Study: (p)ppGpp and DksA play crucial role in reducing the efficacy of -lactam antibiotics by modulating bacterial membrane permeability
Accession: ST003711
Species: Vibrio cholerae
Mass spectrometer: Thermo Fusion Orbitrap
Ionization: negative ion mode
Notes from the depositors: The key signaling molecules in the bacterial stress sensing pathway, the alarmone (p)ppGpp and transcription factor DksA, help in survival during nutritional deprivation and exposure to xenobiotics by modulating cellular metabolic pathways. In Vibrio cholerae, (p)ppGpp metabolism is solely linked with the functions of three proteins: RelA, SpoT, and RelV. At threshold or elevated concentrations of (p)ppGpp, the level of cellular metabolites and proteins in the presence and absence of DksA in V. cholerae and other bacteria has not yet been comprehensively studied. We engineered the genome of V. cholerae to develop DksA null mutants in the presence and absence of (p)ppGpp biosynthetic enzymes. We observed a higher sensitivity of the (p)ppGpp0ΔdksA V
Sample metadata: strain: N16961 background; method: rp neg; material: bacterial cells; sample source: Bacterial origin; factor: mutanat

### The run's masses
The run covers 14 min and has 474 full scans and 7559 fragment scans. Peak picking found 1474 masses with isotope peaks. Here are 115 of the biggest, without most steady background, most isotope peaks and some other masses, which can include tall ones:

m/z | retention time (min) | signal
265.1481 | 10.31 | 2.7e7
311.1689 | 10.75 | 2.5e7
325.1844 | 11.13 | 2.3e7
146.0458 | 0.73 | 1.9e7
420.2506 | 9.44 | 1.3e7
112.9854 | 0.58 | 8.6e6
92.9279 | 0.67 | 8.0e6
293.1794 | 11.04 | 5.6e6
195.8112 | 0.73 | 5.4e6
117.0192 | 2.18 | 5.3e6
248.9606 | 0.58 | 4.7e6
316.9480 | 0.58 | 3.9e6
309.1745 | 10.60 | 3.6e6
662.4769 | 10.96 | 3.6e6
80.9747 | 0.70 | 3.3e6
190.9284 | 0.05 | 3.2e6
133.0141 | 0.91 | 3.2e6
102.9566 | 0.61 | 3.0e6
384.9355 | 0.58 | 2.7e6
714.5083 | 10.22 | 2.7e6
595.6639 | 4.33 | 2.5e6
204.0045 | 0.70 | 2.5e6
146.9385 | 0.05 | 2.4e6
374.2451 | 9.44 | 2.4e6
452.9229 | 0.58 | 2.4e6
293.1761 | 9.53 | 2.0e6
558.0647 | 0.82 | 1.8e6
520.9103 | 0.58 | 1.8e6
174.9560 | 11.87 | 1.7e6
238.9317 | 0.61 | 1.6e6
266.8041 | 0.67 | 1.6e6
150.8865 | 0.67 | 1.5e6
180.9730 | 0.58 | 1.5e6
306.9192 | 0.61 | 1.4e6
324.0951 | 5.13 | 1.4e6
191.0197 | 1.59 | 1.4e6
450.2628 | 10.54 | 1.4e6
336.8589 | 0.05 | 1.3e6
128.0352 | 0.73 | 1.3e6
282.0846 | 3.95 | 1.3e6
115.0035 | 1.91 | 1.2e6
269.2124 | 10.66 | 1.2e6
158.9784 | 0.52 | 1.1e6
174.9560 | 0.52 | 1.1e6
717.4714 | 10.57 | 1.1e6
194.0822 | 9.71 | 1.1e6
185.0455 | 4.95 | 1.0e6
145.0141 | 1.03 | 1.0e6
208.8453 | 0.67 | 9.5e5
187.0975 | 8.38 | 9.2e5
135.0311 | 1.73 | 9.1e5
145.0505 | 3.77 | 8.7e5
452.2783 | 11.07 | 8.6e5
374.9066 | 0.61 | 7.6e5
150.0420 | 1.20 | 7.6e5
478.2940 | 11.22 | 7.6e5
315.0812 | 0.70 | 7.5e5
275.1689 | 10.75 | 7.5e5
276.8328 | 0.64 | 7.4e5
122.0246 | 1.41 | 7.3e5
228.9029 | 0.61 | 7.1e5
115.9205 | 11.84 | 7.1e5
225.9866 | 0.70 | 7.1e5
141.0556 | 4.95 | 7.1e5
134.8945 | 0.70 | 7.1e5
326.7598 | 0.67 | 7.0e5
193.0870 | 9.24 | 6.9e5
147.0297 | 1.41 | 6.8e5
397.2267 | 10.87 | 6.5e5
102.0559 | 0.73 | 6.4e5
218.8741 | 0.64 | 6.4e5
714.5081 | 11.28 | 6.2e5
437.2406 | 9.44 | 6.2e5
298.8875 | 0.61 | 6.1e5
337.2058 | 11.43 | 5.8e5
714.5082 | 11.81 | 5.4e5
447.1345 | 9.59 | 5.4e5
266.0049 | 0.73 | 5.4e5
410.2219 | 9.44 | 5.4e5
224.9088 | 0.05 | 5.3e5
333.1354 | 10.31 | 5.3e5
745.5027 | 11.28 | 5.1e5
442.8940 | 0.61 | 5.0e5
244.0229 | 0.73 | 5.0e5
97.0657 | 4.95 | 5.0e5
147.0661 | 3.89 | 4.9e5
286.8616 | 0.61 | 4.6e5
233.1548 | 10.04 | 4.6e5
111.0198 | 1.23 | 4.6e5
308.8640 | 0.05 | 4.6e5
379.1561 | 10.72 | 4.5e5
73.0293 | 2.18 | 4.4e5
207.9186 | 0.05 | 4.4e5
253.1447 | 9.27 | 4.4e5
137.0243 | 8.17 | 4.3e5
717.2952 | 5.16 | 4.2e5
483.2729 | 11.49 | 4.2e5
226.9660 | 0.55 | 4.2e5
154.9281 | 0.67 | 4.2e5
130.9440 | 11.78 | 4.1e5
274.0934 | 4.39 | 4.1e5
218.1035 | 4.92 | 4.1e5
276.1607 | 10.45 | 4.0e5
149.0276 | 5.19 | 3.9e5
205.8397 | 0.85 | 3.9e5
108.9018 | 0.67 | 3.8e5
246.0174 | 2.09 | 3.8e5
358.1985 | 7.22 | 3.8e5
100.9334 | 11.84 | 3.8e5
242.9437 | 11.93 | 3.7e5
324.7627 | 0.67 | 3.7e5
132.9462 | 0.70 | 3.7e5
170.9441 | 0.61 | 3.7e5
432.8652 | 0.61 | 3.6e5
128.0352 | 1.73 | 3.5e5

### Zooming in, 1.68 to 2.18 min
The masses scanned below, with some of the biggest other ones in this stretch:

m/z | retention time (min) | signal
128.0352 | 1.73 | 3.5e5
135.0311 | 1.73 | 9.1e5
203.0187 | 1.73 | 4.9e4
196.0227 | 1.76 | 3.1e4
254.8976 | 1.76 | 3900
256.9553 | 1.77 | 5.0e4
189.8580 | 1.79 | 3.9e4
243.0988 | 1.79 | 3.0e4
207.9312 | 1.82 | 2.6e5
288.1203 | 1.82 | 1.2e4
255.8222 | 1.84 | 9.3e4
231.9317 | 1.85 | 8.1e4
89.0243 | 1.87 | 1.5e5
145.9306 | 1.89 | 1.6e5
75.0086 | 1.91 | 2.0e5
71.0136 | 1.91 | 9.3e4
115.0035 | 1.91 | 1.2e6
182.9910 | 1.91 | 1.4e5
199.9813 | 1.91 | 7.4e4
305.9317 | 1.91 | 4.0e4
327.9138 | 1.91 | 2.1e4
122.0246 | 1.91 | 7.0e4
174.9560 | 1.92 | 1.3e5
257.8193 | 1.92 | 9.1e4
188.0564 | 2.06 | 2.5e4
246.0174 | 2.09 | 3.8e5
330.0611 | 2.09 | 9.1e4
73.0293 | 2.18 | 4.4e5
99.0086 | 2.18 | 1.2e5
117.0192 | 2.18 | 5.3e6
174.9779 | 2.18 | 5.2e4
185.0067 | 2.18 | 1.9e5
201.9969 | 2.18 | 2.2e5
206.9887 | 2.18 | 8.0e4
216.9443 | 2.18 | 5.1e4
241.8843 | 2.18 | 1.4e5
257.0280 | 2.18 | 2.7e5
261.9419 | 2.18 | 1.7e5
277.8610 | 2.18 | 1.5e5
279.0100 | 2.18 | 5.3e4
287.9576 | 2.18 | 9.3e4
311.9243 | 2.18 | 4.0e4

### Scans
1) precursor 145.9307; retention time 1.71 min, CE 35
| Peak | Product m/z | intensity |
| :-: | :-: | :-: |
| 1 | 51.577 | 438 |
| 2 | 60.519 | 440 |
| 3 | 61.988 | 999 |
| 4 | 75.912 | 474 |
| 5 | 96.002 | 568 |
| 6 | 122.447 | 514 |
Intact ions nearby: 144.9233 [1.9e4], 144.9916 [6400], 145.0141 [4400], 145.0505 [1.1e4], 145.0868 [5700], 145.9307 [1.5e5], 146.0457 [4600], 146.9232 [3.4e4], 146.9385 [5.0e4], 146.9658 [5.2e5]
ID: Reads as inorganic or metal-containing ion. A better scan would help confirm this. Confidence 0.78.

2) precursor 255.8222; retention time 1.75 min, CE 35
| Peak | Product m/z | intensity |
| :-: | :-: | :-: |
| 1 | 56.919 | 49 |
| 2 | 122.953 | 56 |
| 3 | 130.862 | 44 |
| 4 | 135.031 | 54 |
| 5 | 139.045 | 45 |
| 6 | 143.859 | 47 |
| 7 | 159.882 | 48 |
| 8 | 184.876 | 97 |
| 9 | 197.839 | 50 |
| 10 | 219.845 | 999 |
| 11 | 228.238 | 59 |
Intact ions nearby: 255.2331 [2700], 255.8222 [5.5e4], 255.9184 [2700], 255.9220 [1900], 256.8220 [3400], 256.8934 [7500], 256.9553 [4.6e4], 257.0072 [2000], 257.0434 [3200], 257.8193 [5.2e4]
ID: Reads as inorganic or metal-containing ion. Confidence 0.65.

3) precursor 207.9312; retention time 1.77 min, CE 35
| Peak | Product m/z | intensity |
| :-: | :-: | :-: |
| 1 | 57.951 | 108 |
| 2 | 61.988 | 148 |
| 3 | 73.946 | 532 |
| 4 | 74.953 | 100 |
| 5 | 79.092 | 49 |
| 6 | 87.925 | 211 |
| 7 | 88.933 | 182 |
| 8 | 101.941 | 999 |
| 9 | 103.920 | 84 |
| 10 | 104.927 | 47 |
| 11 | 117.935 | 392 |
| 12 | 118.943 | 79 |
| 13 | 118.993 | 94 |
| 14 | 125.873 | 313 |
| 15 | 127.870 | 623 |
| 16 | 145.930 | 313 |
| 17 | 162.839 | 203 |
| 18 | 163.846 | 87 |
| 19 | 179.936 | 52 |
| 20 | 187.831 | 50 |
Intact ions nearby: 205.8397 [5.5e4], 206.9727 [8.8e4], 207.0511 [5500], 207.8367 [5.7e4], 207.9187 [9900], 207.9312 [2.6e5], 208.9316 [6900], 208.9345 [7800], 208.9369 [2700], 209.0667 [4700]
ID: Reads as inorganic or metal-containing ion. Confidence 0.80.

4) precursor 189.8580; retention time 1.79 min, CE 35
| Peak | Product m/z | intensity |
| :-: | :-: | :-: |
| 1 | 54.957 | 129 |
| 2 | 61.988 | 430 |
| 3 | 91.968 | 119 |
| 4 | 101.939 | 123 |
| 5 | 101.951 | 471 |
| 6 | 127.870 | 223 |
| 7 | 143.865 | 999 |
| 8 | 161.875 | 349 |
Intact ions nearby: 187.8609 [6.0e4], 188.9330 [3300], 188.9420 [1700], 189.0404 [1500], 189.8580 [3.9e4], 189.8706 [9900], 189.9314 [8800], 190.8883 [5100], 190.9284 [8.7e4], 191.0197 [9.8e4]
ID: Reads as inorganic or metal-containing ion. Confidence 0.80.

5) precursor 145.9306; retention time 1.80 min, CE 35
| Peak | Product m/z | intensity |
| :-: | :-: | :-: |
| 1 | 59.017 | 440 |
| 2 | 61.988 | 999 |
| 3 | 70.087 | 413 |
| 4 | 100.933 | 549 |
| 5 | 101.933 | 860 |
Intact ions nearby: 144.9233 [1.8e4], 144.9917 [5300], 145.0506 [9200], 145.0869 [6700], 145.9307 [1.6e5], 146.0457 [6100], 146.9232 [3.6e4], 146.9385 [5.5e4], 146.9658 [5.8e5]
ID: Reads as inorganic or metal-containing ion. A better scan would help confirm this. Confidence 0.78.

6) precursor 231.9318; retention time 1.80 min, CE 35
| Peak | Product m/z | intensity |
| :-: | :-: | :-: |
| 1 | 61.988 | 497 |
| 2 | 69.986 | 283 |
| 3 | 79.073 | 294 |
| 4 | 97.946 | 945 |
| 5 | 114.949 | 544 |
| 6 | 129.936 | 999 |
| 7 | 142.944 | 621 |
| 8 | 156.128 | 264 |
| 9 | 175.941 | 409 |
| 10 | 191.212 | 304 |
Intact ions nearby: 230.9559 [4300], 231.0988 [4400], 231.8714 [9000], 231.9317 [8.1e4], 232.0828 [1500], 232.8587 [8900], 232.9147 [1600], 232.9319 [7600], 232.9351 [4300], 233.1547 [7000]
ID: Reads as inorganic or metal-containing ion. Confidence 0.80.

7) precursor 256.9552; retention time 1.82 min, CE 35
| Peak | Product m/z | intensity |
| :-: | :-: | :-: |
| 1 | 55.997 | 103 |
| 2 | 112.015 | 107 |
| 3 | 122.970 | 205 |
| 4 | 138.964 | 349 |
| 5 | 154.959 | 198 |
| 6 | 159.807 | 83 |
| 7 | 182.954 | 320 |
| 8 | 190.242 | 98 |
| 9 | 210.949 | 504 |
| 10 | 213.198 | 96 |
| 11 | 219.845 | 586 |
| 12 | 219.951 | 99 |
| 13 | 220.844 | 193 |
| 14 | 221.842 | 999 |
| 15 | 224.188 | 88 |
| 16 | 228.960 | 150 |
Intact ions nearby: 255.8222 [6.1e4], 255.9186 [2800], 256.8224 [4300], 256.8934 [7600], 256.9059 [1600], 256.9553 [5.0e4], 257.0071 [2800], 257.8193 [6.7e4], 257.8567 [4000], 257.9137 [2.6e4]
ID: Reads as inorganic or metal-containing ion. Confidence 0.80.

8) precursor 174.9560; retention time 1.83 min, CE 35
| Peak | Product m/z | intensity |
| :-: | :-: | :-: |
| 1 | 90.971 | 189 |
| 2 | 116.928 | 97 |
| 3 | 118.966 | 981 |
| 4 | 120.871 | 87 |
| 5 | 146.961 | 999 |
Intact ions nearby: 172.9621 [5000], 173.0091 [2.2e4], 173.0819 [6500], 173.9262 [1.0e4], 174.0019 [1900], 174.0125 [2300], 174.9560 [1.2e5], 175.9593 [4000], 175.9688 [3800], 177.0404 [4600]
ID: Reads as calcium adduct ion (CaC3H3O6-). Confidence 0.89.

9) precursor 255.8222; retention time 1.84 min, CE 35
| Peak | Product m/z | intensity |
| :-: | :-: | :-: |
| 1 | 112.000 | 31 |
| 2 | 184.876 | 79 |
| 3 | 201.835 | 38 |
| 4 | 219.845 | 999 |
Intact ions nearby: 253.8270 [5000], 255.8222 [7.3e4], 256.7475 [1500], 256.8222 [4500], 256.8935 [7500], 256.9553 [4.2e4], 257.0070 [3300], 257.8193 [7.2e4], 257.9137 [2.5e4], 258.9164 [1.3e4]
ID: Reads as inorganic or metal-containing ion. Confidence 0.80.

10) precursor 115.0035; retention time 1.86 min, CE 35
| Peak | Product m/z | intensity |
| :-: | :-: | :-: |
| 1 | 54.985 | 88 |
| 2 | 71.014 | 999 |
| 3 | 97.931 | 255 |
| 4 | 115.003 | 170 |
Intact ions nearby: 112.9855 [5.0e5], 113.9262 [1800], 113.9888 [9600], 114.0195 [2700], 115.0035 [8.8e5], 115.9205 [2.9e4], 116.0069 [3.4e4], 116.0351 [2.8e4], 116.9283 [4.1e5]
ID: C4H3O4-; most likely C4H4O4 as [M-H]-. No structure assigned. Confidence 0.77.
Peak formulas, by exact mass: 71.014: C3H3O2-; 115.003: C4H3O4- precursor
Chance of each structure for C4H4O4 [M-H]-: Fumaric acid, O=C(O)C=CC(=O)O, p=0.34; other, p=0.66

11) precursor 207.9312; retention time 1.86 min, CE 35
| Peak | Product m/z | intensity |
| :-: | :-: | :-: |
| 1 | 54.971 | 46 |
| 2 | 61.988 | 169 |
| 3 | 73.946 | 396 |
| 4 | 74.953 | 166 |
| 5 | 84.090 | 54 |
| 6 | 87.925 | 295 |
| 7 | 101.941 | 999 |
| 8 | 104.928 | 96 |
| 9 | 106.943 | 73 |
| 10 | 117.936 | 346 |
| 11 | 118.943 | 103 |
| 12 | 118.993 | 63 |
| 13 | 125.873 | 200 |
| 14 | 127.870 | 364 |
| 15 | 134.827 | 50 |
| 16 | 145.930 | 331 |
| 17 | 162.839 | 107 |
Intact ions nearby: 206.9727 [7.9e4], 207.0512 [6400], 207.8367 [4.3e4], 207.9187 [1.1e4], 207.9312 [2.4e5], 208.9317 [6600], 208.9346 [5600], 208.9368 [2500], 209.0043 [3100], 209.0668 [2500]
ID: Reads as inorganic or metal-containing ion. Confidence 0.80.

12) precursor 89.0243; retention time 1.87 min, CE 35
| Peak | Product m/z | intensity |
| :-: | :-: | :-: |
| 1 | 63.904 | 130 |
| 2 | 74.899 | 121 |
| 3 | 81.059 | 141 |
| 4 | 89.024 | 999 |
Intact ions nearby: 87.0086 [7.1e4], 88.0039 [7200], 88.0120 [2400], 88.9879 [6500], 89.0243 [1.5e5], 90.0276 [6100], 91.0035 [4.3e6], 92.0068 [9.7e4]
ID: Ion formula C3H5O3-; adduct and structure open. A better scan would help confirm this.

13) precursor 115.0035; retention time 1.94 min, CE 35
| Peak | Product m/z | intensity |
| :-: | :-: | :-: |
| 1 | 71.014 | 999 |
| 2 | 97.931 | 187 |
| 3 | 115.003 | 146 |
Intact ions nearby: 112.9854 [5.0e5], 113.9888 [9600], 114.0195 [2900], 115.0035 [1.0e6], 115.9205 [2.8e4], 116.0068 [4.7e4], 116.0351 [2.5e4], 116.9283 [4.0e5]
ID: Tentatively Fumaric acid, O=C(O)C=CC(=O)O (C4H4O4, [M-H]-). Confidence 0.67.
Peak formulas, by exact mass: 71.014: C3H3O2-; 115.003: C4H3O4- precursor
Chance of each structure for C4H4O4 [M-H]-: Fumaric acid, O=C(O)C=CC(=O)O, p=0.67; other, p=0.33

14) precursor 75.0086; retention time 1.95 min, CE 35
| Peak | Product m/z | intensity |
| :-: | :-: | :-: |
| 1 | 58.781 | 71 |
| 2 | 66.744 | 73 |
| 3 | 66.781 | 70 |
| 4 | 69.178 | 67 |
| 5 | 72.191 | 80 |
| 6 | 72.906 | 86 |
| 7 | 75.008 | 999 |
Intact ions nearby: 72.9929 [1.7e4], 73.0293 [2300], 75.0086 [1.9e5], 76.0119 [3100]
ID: Ion formula C2H3O3-; adduct and structure open. A better scan would help confirm this.

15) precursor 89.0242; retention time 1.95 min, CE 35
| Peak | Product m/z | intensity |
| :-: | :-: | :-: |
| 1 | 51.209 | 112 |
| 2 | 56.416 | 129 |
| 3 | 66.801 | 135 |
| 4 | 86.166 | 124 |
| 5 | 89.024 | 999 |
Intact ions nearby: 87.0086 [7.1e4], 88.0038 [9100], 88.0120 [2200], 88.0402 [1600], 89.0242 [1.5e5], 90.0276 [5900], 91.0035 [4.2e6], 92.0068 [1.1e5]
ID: Ion formula C3H5O3-; adduct and structure open. A better scan would help confirm this.

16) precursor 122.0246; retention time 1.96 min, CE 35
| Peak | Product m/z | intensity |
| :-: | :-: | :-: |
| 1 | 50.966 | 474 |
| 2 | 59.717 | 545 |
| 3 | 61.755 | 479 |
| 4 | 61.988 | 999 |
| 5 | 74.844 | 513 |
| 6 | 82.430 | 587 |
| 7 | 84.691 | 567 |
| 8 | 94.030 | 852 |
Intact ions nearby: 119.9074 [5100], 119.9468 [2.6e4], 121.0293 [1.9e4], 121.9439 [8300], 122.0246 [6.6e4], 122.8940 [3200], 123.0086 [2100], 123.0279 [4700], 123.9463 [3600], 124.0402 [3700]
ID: Ion formula probably C6H4NO2-. A better scan would help confirm this. Much of the strong signal is not assigned to this ion.

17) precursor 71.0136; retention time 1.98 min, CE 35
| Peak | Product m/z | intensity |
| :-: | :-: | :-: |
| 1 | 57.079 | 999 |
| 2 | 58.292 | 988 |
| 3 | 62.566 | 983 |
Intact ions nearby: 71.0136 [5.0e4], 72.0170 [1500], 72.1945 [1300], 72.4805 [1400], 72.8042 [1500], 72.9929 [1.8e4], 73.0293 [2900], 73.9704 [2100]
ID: Comes out with scan 13, whose fragments include this mass, so it may be a piece broken off in the ion source. Without that clue: Ion formula C3H3O2-; adduct and structure open. May be an in-source fragment. Much of the strong signal is not assigned to this ion.

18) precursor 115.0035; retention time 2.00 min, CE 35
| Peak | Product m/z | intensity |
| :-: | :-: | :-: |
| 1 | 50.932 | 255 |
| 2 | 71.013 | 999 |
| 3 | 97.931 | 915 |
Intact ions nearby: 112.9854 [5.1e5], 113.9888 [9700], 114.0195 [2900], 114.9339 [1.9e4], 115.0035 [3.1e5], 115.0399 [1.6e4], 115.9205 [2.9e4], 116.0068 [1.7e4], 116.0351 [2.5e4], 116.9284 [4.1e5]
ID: Ion formula probably C4H3O4-.

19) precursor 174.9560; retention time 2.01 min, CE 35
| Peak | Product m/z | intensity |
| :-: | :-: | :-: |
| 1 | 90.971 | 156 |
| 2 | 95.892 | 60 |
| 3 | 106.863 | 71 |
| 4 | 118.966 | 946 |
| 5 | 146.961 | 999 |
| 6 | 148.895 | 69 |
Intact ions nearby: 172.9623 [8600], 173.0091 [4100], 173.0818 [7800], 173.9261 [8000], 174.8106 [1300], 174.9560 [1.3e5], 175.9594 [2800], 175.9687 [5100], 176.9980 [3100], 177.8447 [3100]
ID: Reads as calcium adduct ion (CaC3H3O6-). Confidence 0.89.

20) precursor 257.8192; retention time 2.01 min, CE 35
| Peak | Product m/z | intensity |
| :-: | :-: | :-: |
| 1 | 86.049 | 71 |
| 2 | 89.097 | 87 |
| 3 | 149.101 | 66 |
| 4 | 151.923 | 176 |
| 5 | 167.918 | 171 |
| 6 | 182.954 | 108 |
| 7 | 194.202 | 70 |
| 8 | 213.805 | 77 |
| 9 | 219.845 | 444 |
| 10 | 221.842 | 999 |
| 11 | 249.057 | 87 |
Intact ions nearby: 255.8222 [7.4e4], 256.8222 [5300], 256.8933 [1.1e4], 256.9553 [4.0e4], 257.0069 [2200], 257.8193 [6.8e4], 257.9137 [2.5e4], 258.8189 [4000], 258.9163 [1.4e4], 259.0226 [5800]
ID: Reads as inorganic or metal-containing ion. Confidence 0.80.

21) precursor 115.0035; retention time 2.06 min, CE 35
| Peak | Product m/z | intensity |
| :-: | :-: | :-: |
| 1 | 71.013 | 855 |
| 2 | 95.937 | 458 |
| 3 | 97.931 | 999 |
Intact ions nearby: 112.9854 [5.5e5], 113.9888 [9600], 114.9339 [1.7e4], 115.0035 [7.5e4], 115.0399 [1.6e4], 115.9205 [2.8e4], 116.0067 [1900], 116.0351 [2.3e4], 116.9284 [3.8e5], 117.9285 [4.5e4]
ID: Ion formula C4H3O4-; adduct and structure open. A better scan would help confirm this.

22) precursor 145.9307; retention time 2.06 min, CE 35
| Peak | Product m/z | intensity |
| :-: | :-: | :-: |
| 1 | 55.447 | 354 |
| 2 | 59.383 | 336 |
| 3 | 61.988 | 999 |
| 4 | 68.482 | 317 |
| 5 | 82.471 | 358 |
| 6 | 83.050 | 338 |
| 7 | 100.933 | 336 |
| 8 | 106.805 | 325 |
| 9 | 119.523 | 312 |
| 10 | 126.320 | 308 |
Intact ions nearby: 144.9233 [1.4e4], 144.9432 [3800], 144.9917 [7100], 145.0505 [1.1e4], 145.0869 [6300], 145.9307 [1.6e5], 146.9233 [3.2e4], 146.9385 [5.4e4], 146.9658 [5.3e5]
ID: Reads as inorganic or metal-containing ion. A better scan would help confirm this. Confidence 0.78.

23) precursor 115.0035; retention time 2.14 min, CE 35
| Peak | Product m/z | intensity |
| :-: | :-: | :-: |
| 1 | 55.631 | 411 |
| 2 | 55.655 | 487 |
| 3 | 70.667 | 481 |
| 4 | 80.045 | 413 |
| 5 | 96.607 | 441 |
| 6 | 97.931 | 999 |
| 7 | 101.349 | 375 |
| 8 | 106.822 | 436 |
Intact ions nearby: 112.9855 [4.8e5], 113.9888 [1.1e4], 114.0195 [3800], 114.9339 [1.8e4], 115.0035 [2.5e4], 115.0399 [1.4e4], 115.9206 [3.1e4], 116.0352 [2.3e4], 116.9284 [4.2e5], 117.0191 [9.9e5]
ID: Ion formula C4H3O4-; adduct and structure open. A better scan would help confirm this. Much of the strong signal is not assigned to this ion. The spectrum may be mixed.

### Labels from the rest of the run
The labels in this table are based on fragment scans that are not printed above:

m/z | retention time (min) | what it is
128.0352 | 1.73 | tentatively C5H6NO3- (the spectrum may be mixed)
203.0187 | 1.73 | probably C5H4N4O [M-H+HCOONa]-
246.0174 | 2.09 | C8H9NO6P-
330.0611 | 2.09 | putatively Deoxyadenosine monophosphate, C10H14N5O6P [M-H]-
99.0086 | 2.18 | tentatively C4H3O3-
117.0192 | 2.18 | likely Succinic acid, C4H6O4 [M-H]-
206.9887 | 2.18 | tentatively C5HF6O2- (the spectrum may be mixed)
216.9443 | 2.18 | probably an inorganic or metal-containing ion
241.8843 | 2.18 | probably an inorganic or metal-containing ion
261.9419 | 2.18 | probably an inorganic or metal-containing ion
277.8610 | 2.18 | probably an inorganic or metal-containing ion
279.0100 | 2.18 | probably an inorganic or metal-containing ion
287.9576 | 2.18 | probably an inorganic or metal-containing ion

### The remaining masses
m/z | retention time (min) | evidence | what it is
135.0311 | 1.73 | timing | probably [M-H]- of the molecule that gives 203.0187 (C5H4N4O)
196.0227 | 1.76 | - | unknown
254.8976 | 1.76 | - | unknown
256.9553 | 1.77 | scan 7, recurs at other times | probably an inorganic or metal-containing ion (perhaps background, or a peak's tail)
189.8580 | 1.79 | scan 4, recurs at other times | probably an inorganic or metal-containing ion (perhaps background, or a peak's tail)
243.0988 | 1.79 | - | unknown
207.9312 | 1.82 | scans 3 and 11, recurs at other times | probably an inorganic or metal-containing ion (perhaps background, or a peak's tail)
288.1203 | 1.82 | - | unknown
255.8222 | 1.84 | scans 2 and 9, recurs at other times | probably an inorganic or metal-containing ion (perhaps background, or a peak's tail)
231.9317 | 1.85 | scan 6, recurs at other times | probably an inorganic or metal-containing ion (perhaps background, or a peak's tail)
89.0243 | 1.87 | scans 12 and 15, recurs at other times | probably C3H5O3- (perhaps background, or a peak's tail)
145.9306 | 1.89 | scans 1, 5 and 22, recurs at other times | probably an inorganic or metal-containing ion (perhaps background, or a peak's tail)
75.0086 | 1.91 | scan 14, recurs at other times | probably C2H3O3- (perhaps background, or a peak's tail)
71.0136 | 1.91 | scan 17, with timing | C3H3O2-, probably an in-source fragment of the molecule that gives 115.0035 (tentatively Fumaric acid)
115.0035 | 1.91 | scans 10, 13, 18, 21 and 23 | tentatively Fumaric acid, C4H4O4 [M-H]-
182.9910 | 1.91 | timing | probably [M-H+HCOONa]- of the molecule that gives 115.0035 (tentatively Fumaric acid)
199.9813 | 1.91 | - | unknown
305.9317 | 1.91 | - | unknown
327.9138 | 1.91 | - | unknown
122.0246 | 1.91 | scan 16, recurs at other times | tentatively C6H4NO2- (the spectrum may be mixed) (perhaps background, or a peak's tail)
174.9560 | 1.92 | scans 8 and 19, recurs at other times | probably a calcium adduct ion (perhaps background, or a peak's tail)
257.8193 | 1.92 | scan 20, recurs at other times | probably an inorganic or metal-containing ion (perhaps background, or a peak's tail)
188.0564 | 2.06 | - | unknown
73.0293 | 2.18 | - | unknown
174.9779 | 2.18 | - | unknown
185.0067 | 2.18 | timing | probably [M-H+HCOONa]- of the molecule that gives 117.0192 (likely Succinic acid)
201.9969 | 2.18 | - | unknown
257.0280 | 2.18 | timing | probably [2M+Na-2H]- of the molecule that gives 117.0192 (likely Succinic acid)
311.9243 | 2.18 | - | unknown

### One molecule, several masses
- At 1.73 min, 2 masses probably come from one molecule, C5H4N4O: 203.0187 [M-H+HCOONa]- and 135.0311 [M-H]-.
- At 1.91 min, 3 masses probably come from one molecule, tentatively Fumaric acid (C4H4O4): 115.0035 [M-H]-, 182.9910 [M-H+HCOONa]- and 71.0136 fragment.
- At 2.18 min, 3 masses probably come from one molecule, likely Succinic acid (C4H6O4): 117.0192 [M-H]-, 185.0067 [M-H+HCOONa]- and 257.0280 [2M+Na-2H]-.